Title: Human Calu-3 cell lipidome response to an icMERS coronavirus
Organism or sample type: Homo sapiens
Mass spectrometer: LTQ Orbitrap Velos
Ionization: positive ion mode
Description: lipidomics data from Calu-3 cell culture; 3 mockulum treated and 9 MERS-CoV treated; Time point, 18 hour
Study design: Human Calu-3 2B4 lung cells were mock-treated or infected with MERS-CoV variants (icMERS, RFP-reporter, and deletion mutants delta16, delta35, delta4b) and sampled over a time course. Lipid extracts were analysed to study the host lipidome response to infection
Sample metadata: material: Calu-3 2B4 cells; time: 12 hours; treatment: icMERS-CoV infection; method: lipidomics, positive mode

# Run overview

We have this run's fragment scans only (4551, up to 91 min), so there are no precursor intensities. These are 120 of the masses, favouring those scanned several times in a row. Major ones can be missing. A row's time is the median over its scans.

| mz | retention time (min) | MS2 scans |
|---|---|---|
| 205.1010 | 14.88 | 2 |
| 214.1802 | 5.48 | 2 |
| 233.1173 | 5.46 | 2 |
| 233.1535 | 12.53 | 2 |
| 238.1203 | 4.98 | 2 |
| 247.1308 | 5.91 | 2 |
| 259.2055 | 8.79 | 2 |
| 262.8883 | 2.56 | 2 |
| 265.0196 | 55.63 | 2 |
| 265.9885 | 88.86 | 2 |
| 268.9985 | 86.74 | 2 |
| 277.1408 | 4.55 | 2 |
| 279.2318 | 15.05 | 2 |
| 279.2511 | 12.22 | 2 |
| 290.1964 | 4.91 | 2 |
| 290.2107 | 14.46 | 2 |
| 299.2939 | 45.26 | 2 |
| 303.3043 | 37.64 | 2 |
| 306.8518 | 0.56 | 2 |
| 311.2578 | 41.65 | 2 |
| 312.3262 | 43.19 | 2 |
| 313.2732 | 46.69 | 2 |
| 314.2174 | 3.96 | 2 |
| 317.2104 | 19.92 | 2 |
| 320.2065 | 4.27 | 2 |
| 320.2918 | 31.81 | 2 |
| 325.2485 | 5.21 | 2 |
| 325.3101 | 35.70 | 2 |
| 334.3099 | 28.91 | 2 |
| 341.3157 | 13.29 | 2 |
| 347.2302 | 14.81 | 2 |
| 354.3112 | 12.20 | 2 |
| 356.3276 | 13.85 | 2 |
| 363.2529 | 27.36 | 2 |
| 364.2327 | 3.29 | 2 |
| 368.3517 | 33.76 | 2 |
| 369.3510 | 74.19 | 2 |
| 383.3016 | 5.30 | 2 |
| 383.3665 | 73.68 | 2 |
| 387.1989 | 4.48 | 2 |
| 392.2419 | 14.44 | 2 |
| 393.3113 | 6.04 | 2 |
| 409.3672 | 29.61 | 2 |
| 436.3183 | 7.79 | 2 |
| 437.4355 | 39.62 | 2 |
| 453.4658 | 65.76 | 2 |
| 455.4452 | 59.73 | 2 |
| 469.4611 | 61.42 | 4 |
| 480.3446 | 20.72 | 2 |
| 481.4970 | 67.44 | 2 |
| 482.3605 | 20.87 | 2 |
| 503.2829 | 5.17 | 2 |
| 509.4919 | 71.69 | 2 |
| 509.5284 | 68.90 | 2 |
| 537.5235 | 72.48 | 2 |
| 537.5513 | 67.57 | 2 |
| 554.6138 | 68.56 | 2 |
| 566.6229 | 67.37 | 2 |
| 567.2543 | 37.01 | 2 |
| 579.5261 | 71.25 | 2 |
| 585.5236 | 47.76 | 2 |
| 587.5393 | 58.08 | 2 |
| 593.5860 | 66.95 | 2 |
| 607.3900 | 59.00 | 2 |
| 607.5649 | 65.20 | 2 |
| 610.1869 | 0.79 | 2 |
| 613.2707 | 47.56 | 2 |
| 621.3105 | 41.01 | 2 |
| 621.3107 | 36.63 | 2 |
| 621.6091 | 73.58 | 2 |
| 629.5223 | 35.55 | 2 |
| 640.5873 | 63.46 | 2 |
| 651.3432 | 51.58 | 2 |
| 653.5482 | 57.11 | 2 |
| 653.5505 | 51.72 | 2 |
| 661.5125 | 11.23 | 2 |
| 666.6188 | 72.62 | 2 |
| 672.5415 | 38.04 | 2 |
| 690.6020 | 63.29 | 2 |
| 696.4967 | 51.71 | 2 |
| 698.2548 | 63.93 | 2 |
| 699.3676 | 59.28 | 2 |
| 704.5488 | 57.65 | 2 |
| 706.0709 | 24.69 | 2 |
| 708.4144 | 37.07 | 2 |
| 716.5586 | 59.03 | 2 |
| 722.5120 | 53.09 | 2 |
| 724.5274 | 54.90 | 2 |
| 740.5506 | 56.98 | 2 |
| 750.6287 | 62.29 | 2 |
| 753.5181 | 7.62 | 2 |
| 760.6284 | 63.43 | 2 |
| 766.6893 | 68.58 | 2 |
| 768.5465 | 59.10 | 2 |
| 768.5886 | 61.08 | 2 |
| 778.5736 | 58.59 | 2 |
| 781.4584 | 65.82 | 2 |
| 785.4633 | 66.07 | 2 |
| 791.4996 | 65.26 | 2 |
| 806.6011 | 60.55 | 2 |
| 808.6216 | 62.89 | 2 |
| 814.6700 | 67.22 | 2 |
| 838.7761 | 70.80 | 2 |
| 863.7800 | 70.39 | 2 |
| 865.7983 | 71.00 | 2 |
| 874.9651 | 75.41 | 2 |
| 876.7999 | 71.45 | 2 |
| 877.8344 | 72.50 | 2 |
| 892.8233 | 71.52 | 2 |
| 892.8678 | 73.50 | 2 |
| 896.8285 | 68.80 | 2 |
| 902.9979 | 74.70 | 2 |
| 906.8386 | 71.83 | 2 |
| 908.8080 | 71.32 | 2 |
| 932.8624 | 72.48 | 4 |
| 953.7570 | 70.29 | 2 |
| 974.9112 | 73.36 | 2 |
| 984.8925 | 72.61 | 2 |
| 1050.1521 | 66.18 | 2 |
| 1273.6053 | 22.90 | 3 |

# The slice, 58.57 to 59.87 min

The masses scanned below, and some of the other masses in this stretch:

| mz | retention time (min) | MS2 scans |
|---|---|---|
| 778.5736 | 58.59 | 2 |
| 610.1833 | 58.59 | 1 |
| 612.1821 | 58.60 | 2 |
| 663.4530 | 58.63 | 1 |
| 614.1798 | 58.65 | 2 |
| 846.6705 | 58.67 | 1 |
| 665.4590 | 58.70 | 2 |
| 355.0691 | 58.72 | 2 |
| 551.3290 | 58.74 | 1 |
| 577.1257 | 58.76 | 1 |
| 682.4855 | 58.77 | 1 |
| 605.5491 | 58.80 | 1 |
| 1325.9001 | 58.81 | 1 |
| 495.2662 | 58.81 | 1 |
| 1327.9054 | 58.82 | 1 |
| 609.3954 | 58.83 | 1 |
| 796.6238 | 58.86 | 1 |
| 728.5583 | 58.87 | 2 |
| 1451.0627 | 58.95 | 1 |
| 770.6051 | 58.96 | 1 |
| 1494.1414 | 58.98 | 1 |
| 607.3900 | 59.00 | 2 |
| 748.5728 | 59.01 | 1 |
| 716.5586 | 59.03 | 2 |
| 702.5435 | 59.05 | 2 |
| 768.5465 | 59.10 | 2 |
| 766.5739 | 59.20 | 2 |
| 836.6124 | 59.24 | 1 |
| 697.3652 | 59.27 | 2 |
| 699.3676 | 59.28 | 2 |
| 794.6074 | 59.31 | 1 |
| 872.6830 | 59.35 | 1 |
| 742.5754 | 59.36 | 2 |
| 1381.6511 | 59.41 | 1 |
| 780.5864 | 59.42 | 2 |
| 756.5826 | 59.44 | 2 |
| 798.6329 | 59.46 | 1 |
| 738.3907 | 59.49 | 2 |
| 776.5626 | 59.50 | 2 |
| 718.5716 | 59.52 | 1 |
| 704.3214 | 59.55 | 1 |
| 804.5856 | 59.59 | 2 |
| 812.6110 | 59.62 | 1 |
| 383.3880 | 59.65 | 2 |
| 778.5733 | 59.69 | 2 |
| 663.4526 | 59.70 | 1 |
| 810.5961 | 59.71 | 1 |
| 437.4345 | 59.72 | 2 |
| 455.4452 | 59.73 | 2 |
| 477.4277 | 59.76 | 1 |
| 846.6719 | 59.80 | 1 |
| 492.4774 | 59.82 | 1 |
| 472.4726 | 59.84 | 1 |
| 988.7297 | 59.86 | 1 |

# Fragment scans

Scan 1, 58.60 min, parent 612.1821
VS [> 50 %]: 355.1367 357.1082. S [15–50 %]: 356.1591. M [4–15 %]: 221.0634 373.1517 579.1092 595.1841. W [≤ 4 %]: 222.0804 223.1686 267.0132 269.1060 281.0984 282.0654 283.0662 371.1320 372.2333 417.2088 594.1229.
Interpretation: Reads as siloxane background ion. A better scan would help confirm this.

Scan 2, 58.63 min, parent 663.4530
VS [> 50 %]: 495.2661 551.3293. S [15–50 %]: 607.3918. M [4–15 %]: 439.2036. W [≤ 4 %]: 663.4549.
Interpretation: [M+H]+ of C42H63O4P; probably Tris(2,4-di-tert-butylphenyl)phosphate, CC(C)(C)c1ccc(OP(=O)(Oc2ccc(C(C)(C)C)cc2C(C)(C)C)Oc2ccc(C(C)(C)C)cc2C(C)(C)C)c(C(C)(C)C)c1 or a near isomer. Likely class: Organic phosphoric acids and derivatives.
Ranked candidates for C42H63O4P [M+H]+: Tris(2,4-di-tert-butylphenyl)phosphate, CC(C)(C)c1ccc(OP(=O)(Oc2ccc(C(C)(C)C)cc2C(C)(C)C)Oc2ccc(C(C)(C)C)cc2C(C)(C)C)c(C(C)(C)C)c1 (0.40); tris(3,5-ditert-butylphenyl) phosphate, CC(C)(C)c1cc(OP(=O)(Oc2cc(C(C)(C)C)cc(C(C)(C)C)c2)Oc2cc(C(C)(C)C)cc(C(C)(C)C)c2)cc(C(C)(C)C)c1 (0.04); not listed (0.56)
Peaks: 663.4549 = C42H64O4P+ (precursor); 607.3918 = C38H56O4P+; 551.3293 = C34H48O4P+; 495.2661 = C30H40O4P+; 439.2036 = C26H32O4P+

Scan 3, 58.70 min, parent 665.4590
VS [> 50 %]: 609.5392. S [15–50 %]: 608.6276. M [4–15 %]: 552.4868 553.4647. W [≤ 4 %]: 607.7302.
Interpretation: Ion formula probably C42H64O4P+. What was isolated is the M+2 isotope of that ion.

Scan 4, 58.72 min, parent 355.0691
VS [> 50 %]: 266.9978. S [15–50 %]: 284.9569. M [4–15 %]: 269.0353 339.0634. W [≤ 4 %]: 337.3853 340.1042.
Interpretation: Reads as siloxane background ion. A better scan would help confirm this.

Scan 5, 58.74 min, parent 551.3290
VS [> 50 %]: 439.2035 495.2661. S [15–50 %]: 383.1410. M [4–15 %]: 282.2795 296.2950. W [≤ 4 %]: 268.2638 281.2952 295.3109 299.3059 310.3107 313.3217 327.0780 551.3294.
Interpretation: [M+H]+ of C34H47O4P; best candidate, uncertain: bis(2,4-ditert-butylphenyl) phenyl phosphate, CC(C)(C)c1ccc(OP(=O)(Oc2ccccc2)Oc2ccc(C(C)(C)C)cc2C(C)(C)C)c(C(C)(C)C)c1.
Ranked candidates for C34H47O4P [M+H]+: bis(2,4-ditert-butylphenyl) phenyl phosphate, CC(C)(C)c1ccc(OP(=O)(Oc2ccccc2)Oc2ccc(C(C)(C)C)cc2C(C)(C)C)c(C(C)(C)C)c1 (0.55); not listed (0.45)
Peaks: 551.3294 = C34H48O4P+ (precursor); 495.2661 = C30H40O4P+; 439.2035 = C26H32O4P+; 383.1410 = C22H24O4P+

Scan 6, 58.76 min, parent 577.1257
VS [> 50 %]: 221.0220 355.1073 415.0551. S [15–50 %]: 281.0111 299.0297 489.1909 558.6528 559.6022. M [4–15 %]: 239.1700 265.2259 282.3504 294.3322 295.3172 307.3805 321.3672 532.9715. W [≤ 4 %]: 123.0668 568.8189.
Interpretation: Reads as siloxane background ion. A better scan would help confirm this.

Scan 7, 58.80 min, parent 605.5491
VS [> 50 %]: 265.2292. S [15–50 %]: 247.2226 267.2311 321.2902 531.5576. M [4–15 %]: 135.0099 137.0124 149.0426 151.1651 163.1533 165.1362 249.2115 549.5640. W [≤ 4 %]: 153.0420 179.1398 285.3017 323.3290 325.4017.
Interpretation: The ion is C39H73O4+. A better scan would help confirm this.

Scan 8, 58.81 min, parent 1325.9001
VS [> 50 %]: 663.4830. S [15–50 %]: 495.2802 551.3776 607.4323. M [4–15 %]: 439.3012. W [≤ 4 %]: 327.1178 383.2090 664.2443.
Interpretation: Ion formula probably C84H127O8P2+. This ion alone may not settle the call. Some main peaks are unassigned, so the spectrum may be mixed.

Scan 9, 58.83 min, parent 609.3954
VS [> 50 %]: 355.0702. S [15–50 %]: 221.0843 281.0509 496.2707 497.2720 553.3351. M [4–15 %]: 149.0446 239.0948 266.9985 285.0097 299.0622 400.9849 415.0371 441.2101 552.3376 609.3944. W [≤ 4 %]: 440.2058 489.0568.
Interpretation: Losses from the precursor: C4H8 to 553.3351. Low-mass fragments fit 149.0446 C5H9O5+.

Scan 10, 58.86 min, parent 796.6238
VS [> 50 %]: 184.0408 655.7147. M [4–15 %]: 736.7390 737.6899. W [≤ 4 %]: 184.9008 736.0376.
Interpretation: Ion formula probably C46H87NO7P+. A better scan would help confirm this. Some main peaks are unassigned, so the spectrum may be mixed.

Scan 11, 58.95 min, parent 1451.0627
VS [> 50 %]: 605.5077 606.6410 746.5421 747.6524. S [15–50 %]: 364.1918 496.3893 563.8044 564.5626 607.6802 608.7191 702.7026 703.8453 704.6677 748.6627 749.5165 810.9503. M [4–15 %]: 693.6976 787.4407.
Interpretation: Ion formula probably C79H154NO17P2+. A better scan would help confirm this. Some main peaks are unassigned, so the spectrum may be mixed.

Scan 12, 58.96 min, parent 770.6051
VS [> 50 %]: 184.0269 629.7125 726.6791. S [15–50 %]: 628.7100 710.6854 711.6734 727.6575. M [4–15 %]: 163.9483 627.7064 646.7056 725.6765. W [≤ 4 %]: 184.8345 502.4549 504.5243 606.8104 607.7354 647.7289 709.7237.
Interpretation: Ion formula probably C44H85NO7P+. Some main peaks are unassigned, so the spectrum may be mixed.

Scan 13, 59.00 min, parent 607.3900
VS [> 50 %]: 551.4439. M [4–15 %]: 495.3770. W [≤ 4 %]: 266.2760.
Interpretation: Ion formula probably C38H56O4P+. A better scan would help confirm this. Some main peaks are unassigned, so the spectrum may be mixed.

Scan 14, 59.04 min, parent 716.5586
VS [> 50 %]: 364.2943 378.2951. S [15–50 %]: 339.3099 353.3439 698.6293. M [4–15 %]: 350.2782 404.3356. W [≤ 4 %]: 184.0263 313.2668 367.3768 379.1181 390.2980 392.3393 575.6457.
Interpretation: The ion is C40H79NO7P+. A better scan would help confirm this.

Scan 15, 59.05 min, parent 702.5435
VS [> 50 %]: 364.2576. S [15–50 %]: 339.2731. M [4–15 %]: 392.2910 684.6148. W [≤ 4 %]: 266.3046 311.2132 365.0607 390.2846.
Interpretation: The ion is C39H77NO7P+. A better scan would help confirm this.

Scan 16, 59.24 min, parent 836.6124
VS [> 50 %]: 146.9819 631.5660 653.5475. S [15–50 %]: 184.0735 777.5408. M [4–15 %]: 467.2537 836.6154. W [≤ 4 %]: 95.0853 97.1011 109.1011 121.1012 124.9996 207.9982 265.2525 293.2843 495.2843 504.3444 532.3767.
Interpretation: Likely formula C46H88NO8P ([M+Na]+, ion C46H88NNaO8P+). A better scan would help confirm this.
Peaks: 836.6154 = C46H88NNaO8P+ (precursor); 777.5408 = C43H79NaO8P+; 467.2537 = C23H41NaO6P+; 146.9819 = C2H5NaO4P+

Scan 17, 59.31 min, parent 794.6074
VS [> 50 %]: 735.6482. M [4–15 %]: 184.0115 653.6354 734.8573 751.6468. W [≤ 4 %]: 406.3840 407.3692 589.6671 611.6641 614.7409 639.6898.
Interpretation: Ion formula probably C46H85NO7P+. A better scan would help confirm this. Some main peaks are unassigned, so the spectrum may be mixed.

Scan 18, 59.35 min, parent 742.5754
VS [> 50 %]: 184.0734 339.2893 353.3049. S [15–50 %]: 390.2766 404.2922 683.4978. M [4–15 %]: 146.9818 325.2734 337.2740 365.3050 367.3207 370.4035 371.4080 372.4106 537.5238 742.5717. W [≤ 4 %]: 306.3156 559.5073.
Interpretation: Ion formula probably C42H81NO7P+.
Peaks: 742.5717 = C42H81NO7P+ (precursor); 537.5238 = C35H69O3+; 404.2922 = C21H43NO4P+; 390.2766 = C20H41NO4P+; 370.4035 = C24H52NO+; 367.3207 = C23H43O3+; 365.3050 = C23H41O3+; 353.3049 = C22H41O3+; 339.2893 = C21H39O3+; 337.2740 = C21H37O3+; 325.2734 = C20H37O3+; 184.0734 = C5H15NO4P+

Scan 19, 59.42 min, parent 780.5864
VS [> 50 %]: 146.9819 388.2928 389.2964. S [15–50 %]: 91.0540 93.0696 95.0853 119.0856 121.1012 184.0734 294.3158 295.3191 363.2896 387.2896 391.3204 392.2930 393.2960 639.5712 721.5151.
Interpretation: Ion formula probably C45H83NO7P+. A better scan would help confirm this.
Peaks: 721.5151 = C42H74O7P+; 639.5712 = C43H75O3+; 392.2930 = C20H43NO4P+; 391.3204 = C25H43O3+; 387.2896 = C25H39O3+; 363.2896 = C23H39O3+; 294.3158 = C20H40N+; 184.0734 = C5H15NO4P+; 121.1012 = C9H13+; 119.0856 = C9H11+; 95.0853 = C7H11+; 93.0696 = C7H9+; 91.0540 = C7H7+

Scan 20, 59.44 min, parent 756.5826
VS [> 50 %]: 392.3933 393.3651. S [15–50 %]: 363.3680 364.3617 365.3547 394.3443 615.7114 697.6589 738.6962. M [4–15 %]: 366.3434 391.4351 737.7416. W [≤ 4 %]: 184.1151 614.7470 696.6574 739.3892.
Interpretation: Ion formula probably C43H81NO7P+. What was isolated is the M+2 isotope of that ion.

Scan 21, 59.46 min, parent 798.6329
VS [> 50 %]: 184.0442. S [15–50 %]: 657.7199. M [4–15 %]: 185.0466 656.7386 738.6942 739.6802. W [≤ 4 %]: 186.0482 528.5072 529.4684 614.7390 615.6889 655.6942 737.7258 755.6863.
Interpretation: Ion formula probably C46H89NO7P+. A better scan would help confirm this.

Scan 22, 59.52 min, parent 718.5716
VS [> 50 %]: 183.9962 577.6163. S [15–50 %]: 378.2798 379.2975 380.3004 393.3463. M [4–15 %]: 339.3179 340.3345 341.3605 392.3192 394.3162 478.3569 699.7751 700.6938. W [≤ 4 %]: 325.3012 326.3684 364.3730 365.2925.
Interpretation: Ion formula probably C40H81NO7P+. A better scan would help confirm this.
Peaks: 379.2975 = C20H44O4P+; 378.2798 = C26H36NO+

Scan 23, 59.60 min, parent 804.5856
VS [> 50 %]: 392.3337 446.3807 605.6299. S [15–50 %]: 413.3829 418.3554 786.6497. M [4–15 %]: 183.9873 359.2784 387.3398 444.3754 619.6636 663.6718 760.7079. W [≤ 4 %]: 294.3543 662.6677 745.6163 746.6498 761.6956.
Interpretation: The ion is C47H83NO7P+. A better scan would help confirm this.

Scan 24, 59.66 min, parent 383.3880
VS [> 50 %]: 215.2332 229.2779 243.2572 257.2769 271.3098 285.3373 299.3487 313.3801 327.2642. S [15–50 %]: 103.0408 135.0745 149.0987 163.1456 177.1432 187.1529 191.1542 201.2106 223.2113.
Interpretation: Ion formula probably C25H51O2+. A better scan would help confirm this. Some main peaks are unassigned, so the spectrum may be mixed.

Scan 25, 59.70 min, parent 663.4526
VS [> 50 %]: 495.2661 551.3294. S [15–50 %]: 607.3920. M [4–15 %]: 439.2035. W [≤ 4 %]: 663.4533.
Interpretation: [M+H]+ of C42H63O4P; probably Tris(2,4-di-tert-butylphenyl)phosphate, CC(C)(C)c1ccc(OP(=O)(Oc2ccc(C(C)(C)C)cc2C(C)(C)C)Oc2ccc(C(C)(C)C)cc2C(C)(C)C)c(C(C)(C)C)c1 or a near isomer. Likely class: Organic phosphoric acids and derivatives.
Ranked candidates for C42H63O4P [M+H]+: Tris(2,4-di-tert-butylphenyl)phosphate, CC(C)(C)c1ccc(OP(=O)(Oc2ccc(C(C)(C)C)cc2C(C)(C)C)Oc2ccc(C(C)(C)C)cc2C(C)(C)C)c(C(C)(C)C)c1 (0.40); tris(3,5-ditert-butylphenyl) phosphate, CC(C)(C)c1cc(OP(=O)(Oc2cc(C(C)(C)C)cc(C(C)(C)C)c2)Oc2cc(C(C)(C)C)cc(C(C)(C)C)c2)cc(C(C)(C)C)c1 (0.04); not listed (0.56)
Peaks: 663.4533 = C42H64O4P+ (precursor); 607.3920 = C38H56O4P+; 551.3294 = C34H48O4P+; 495.2661 = C30H40O4P+; 439.2035 = C26H32O4P+

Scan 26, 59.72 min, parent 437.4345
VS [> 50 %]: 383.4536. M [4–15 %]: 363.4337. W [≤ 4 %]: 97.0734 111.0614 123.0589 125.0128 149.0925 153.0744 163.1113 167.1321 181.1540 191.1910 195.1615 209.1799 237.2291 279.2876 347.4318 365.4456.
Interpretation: Ion formula probably C29H57O2+. This ion alone may not settle the call. Some main peaks are unassigned, so the spectrum may be mixed.

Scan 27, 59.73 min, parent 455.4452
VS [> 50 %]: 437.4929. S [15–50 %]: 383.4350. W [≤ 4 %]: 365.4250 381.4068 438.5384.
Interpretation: Ion formula probably C29H59O3+. A better scan would help confirm this. Some main peaks are unassigned, so the spectrum may be mixed.

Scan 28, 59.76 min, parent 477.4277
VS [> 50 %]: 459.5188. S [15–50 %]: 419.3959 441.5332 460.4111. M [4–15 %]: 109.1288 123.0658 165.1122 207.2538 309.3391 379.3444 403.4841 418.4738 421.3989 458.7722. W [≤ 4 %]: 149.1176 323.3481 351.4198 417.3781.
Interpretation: Ion formula probably C29H58NaO3+. This ion alone may not settle the call.

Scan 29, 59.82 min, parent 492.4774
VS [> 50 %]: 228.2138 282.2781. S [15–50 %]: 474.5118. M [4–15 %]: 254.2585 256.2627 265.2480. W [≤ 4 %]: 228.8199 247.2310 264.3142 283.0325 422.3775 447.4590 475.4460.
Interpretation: A weak lead: Cer 32:1;O2, C32H63NO3, [M+H-H2O]+. A better scan would help confirm this.
Peaks: 282.2781 = C18H36NO+; 256.2627 = C16H34NO+

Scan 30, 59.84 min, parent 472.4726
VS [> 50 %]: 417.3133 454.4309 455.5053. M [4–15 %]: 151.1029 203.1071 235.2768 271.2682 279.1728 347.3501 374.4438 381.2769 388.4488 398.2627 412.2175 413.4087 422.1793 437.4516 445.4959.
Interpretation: Ion formula probably C29H62NO3+. A better scan would help confirm this. Some main peaks are unassigned, so the spectrum may be mixed.

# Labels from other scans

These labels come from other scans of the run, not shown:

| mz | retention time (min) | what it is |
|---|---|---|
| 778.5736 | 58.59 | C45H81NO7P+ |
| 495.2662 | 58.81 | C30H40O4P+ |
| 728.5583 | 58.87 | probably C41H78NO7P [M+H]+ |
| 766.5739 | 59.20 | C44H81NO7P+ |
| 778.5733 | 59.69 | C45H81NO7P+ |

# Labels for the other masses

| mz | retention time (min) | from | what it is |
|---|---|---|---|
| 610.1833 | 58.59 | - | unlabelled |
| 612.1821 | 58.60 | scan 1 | probably a siloxane background ion |
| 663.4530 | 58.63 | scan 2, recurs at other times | likely Tris(2,4-di-tert-butylphenyl)phosphate or an isomer, C42H63O4P [M+H]+, usually a lab contaminant (perhaps background, or a peak's tail) |
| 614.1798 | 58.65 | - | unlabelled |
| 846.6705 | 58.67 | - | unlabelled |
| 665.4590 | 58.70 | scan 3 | perhaps an isotope peak of C42H64O4P+ |
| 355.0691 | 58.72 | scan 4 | probably a siloxane background ion |
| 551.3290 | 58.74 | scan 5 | tentatively bis(2,4-ditert-butylphenyl) phenyl phosphate, C34H47O4P [M+H]+, usually a lab contaminant |
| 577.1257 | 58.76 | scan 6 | probably a siloxane background ion |
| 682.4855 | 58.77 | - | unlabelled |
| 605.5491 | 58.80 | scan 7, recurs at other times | probably C39H73O4+ (perhaps background, or a peak's tail) |
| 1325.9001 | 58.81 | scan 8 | tentatively C84H127O8P2+ (the spectrum may be mixed) |
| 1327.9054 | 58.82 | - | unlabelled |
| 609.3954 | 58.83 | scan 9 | unlabelled |
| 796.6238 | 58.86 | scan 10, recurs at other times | tentatively C46H87NO7P+ (the spectrum may be mixed) (perhaps background, or a peak's tail) |
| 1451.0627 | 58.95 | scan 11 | tentatively C79H154NO17P2+ (the spectrum may be mixed) |
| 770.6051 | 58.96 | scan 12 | tentatively C44H85NO7P+ (the spectrum may be mixed) |
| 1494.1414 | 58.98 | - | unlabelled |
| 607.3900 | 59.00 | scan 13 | tentatively C38H56O4P+ (the spectrum may be mixed) |
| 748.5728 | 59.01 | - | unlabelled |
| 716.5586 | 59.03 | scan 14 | probably C40H79NO7P+ |
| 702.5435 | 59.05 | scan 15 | probably C39H77NO7P+ |
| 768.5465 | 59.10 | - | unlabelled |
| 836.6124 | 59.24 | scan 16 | probably C46H88NO8P [M+Na]+ |
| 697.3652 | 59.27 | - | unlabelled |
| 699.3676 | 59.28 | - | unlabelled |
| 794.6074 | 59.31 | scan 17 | tentatively C46H85NO7P+ (the spectrum may be mixed) |
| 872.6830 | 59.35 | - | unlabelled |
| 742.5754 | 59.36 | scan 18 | tentatively C42H81NO7P+ |
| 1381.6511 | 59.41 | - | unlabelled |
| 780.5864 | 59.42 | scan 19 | tentatively C45H83NO7P+ |
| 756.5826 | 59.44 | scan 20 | perhaps an isotope peak of C43H81NO7P+ |
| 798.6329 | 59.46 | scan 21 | tentatively C46H89NO7P+ |
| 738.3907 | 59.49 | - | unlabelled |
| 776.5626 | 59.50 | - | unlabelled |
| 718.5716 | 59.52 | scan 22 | tentatively C40H81NO7P+ |
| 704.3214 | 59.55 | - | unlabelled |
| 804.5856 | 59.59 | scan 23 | probably C47H83NO7P+ |
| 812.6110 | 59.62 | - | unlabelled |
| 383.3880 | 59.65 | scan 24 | tentatively C25H51O2+ (the spectrum may be mixed) |
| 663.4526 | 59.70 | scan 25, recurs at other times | likely Tris(2,4-di-tert-butylphenyl)phosphate or an isomer, C42H63O4P [M+H]+, usually a lab contaminant (perhaps background, or a peak's tail) |
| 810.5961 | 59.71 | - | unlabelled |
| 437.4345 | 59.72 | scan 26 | tentatively C29H57O2+ (the spectrum may be mixed) |
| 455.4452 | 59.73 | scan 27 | tentatively C29H59O3+ (the spectrum may be mixed) |
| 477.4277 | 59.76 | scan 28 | tentatively C29H58NaO3+ |
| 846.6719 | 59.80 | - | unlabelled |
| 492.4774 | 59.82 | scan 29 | tentatively Cer 32:1;O2, C32H63NO3 [M+H-H2O]+ |
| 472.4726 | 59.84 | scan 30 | tentatively C29H62NO3+ (the spectrum may be mixed) |
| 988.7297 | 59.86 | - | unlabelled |